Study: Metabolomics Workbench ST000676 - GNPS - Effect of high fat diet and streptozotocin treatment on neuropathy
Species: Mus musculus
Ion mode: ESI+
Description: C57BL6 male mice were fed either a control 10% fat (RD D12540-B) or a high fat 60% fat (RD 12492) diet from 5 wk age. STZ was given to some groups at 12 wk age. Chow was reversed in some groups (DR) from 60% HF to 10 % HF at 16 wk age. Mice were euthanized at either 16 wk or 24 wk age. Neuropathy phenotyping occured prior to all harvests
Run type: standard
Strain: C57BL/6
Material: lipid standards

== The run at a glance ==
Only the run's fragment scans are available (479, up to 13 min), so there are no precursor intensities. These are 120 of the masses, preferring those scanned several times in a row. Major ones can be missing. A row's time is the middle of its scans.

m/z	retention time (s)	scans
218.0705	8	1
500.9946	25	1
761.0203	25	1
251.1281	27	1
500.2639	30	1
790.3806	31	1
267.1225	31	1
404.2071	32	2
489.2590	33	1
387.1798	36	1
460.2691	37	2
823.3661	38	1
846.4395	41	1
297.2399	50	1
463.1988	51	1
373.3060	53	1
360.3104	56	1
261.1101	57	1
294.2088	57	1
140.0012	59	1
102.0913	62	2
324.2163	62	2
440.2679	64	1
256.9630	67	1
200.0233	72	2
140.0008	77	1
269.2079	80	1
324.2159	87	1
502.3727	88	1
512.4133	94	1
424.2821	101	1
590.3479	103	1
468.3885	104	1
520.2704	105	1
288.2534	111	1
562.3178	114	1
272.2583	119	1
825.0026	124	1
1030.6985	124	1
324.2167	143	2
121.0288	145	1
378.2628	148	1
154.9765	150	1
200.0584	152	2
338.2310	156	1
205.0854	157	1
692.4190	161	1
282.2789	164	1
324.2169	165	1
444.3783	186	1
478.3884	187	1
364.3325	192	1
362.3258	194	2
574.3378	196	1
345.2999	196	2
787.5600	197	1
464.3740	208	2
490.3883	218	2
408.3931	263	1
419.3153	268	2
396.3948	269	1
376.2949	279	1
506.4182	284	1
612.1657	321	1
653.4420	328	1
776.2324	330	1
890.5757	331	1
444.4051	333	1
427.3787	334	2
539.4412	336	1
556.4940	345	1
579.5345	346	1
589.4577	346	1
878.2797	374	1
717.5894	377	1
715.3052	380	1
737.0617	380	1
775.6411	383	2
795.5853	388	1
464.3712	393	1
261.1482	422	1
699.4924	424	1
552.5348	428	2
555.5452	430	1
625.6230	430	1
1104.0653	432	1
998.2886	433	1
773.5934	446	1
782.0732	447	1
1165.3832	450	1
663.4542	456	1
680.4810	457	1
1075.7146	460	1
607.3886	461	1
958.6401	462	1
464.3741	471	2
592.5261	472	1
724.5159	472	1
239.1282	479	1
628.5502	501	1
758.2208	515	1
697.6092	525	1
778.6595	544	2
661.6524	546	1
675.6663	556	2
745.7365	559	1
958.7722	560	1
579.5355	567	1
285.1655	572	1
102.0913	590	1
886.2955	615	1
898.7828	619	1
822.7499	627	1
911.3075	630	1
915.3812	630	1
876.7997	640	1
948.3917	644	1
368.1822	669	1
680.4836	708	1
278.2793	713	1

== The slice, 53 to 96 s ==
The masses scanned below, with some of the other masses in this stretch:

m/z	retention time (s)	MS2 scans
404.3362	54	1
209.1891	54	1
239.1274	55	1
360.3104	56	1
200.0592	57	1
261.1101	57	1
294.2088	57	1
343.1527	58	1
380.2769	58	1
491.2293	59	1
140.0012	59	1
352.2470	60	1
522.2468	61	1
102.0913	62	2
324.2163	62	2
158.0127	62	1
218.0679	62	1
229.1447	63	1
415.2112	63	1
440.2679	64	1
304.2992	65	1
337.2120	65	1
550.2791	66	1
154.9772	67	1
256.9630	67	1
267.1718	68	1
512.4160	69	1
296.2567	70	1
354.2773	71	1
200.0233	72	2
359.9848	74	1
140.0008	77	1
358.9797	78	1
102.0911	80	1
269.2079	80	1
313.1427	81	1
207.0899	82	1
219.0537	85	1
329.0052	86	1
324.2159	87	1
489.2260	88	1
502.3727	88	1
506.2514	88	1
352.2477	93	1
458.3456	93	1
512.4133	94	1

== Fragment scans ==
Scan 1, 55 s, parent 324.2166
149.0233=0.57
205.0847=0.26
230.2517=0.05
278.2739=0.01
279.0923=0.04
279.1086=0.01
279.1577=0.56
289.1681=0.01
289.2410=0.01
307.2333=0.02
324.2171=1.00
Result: Composition C18H30NO4+; not identified further. A better scan would help confirm this.
Peak assignments: 324.2171 precursor; 279.1577 C16H23O4+ loss of C2H7N; 149.0233 C8H5O3+

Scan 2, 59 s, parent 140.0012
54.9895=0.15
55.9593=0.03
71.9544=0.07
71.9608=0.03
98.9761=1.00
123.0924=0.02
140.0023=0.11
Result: Likely inorganic or metal-containing ion.

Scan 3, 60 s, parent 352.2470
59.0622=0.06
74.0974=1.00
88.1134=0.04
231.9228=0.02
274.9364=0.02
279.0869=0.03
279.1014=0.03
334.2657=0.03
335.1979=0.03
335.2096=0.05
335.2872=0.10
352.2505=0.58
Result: Candidate ion formulas, none certain: C20H34NO4+ 0.36. Low-mass fragments fit 74.0974 C4H12N+.

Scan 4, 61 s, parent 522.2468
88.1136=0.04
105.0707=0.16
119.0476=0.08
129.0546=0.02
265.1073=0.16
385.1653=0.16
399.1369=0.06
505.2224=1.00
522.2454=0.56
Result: Losses from the precursor: NH3 to 505.2224. Low-mass fragments fit 105.0707 C8H9+.

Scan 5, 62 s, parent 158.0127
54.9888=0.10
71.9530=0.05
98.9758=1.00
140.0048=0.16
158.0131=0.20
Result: Likely inorganic or metal-containing ion.

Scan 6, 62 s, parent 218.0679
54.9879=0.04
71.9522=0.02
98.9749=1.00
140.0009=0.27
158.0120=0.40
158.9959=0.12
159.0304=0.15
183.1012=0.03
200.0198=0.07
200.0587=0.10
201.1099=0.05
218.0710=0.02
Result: Reads as calcium adduct ion (CaC5H17NO4Na+).

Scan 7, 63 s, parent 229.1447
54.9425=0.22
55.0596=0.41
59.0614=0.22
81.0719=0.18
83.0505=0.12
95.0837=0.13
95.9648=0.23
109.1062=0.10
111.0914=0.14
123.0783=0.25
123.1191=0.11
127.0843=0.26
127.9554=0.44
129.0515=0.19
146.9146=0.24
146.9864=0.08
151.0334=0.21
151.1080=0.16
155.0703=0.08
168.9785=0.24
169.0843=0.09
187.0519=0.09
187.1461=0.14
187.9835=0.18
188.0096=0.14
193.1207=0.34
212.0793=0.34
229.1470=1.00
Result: Low-mass fragments fit 111.0914 C6H11N2+, 59.0614 C2H7N2+.

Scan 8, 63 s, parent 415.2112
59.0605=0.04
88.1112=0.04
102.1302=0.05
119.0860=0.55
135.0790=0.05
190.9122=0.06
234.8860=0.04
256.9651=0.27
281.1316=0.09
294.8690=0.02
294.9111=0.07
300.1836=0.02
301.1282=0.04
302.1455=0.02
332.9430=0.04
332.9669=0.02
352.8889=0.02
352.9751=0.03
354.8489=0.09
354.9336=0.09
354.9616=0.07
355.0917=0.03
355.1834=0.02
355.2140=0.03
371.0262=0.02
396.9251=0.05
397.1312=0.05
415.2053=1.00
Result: Low-mass fragments fit 119.0860 C9H11+, 88.1112 C5H14N+, 59.0605 C2H7N2+.

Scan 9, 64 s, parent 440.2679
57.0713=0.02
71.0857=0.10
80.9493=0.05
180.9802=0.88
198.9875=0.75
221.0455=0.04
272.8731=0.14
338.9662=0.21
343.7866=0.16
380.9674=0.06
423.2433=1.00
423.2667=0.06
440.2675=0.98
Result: Likely Docusate, CCCCC(CC)COC(=O)CC(C(=O)OCC(CC)CCCC)S(=O)(=O)O (C20H38O7S, [M+NH4]+). Class: Fatty Acyls.
Structure candidates for C20H38O7S [M+NH4]+, most likely first: Docusate, CCCCC(CC)COC(=O)CC(C(=O)OCC(CC)CCCC)S(=O)(=O)O (73%); 1,4-dioctoxy-1,4-dioxobutane-2-sulfonic acid, CCCCCCCCOC(=O)CC(C(=O)OCCCCCCCC)S(=O)(=O)O (4%); not listed (23%)
Peak assignments: 440.2675 precursor; 423.2433 C20H39O7S+ loss of NH3; 180.9802 C4H5O6S+; 71.0857 C5H11+

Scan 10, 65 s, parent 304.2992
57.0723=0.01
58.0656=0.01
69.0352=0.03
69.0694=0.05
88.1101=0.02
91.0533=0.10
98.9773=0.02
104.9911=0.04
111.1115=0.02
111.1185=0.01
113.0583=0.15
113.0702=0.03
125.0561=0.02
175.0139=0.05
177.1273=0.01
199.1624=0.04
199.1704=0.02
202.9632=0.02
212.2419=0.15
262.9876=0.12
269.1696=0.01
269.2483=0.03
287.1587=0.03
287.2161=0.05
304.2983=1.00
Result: Ion formula probably C21H38N+.

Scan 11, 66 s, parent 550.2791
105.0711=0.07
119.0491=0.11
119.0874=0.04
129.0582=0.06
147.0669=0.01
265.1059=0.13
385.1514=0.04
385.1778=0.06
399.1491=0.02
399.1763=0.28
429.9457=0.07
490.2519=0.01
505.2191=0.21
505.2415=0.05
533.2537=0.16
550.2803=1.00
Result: Losses from the precursor: NH3 to 533.2537, C2H7N to 505.2191. Low-mass fragments fit 105.0711 C8H9+.

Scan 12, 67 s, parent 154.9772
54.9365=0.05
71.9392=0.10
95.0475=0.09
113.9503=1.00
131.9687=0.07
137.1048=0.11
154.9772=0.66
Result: Likely inorganic or metal-containing ion.

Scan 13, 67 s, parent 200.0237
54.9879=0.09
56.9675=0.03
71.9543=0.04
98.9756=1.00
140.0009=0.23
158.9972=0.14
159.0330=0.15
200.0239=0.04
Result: Reads as calcium adduct ion (CaC6H10NO4+).

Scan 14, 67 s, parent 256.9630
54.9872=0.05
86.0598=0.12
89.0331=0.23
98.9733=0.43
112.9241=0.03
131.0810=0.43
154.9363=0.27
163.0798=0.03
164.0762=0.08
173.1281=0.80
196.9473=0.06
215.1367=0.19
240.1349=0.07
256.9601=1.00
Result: Likely inorganic or metal-containing ion.

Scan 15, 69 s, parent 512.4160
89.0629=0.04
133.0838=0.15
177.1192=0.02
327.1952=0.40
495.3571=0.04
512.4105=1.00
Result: Ion formula probably C26H58NO8+. The call may need more than this one scan.

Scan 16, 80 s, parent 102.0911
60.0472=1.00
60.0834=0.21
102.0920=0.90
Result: Ion formula probably C5H12NO+.

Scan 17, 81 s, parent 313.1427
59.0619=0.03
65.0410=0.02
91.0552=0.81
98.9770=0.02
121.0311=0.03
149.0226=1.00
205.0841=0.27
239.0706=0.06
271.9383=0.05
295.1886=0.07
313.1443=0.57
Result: Likely Benzyl butyl phthalate, CCCCOC(=O)c1ccccc1C(=O)OCc1ccccc1 or a close isomer (C19H20O4, [M+H]+).
Structure candidates for C19H20O4 [M+H]+, most likely first: Benzyl butyl phthalate, CCCCOC(=O)c1ccccc1C(=O)OCc1ccccc1 (45%); not listed (55%)
Peak assignments: 313.1443 precursor; 239.0706 C15H11O3+ loss of C4H10O; 205.0841 C12H13O3+; 149.0226 C8H5O3+; 91.0552 C7H7+

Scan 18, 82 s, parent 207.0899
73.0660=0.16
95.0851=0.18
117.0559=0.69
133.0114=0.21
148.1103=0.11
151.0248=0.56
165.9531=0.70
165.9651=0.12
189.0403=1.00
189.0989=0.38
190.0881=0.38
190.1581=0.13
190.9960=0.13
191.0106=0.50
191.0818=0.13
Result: Low-mass fragments fit 95.0851 C7H11+, 73.0660 C4H9O+.

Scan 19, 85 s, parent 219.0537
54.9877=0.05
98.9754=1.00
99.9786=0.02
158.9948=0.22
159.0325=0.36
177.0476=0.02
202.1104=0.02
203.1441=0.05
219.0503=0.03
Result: Likely metal adduct ion.

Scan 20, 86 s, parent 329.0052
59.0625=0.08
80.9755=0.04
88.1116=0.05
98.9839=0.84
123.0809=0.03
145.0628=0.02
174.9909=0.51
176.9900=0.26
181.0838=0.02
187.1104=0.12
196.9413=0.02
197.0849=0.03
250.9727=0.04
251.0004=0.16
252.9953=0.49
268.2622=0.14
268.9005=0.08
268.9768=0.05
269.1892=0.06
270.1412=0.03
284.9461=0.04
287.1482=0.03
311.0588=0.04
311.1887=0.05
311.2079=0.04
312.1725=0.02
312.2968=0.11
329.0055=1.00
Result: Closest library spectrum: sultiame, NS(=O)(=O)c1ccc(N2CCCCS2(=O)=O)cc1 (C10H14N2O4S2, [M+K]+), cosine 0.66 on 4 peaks; too weak to name it. Low-mass fragments fit 88.1116 C5H14N+.

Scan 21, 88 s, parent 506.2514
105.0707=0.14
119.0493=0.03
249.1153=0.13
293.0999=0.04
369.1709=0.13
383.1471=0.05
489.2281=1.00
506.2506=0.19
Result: Ion formula probably C30H36NO6+.
Peak assignments: 506.2506 precursor; 489.2281 C30H33O6+ loss of NH3; 383.1471 C22H23O6+; 369.1709 C22H25O5+; 105.0707 C8H9+

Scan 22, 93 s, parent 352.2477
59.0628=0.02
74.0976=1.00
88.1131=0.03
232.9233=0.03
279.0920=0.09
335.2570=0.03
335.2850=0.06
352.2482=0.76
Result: Ion formula probably C20H34NO4+. A better scan would help confirm this.
Peak assignments: 352.2482 precursor; 74.0976 C4H12N+

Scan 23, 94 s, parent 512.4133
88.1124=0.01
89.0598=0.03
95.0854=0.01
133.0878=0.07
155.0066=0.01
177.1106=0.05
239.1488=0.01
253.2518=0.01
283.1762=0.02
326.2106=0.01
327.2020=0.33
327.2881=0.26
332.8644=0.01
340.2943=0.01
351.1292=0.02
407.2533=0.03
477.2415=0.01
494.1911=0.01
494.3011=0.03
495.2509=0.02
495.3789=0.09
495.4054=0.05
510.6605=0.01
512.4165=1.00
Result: Composition C26H58NO8+; not identified further. A better scan would help confirm this.
Peak assignments: 512.4165 precursor; 327.2020 C14H31O8+; 283.1762 C12H27O7+; 253.2518 C17H33O+; 177.1106 C8H17O4+; 89.0598 C4H9O2+

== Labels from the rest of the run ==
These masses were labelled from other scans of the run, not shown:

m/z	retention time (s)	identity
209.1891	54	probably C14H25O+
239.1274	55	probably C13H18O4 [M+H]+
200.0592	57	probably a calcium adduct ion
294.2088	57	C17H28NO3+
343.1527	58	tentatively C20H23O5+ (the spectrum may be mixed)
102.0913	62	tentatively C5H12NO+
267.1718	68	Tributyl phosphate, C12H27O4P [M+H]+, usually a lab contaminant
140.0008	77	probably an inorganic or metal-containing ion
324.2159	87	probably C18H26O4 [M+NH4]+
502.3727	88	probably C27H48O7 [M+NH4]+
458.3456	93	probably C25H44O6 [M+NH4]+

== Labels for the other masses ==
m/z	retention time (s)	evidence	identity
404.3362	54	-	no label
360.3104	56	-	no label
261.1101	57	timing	probably [M+Na]+ of the molecule that gives 239.1274 (C13H18O4)
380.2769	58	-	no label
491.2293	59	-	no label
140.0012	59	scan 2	probably an inorganic or metal-containing ion
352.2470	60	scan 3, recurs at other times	no label (perhaps background, or a peak's tail)
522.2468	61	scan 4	no label
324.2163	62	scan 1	probably C18H30NO4+
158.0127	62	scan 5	probably an inorganic or metal-containing ion
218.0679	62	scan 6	probably a calcium adduct ion
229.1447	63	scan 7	no label
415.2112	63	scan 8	no label
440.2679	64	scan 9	likely Docusate, C20H38O7S [M+NH4]+, usually a lab contaminant
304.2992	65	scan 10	tentatively C21H38N+
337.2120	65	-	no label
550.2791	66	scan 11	no label
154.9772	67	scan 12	probably an inorganic or metal-containing ion
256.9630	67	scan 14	probably an inorganic or metal-containing ion
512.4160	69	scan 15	tentatively C26H58NO8+
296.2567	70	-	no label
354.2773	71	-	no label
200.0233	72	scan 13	probably a calcium adduct ion
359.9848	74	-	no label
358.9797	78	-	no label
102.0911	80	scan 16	tentatively C5H12NO+
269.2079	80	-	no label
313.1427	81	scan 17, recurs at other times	likely Benzyl butyl phthalate or an isomer, C19H20O4 [M+H]+, usually a lab contaminant (perhaps background, or a peak's tail)
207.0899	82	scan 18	no label
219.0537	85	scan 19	probably a metal adduct ion
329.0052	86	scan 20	no label
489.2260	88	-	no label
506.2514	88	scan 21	tentatively C30H36NO6+
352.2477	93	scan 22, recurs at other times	tentatively C20H34NO4+ (perhaps background, or a peak's tail)
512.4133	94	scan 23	probably C26H58NO8+

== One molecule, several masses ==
- At 55 s, 2 masses probably come from one molecule, C13H18O4: 239.1274 [M+H]+ and 261.1101 [M+Na]+.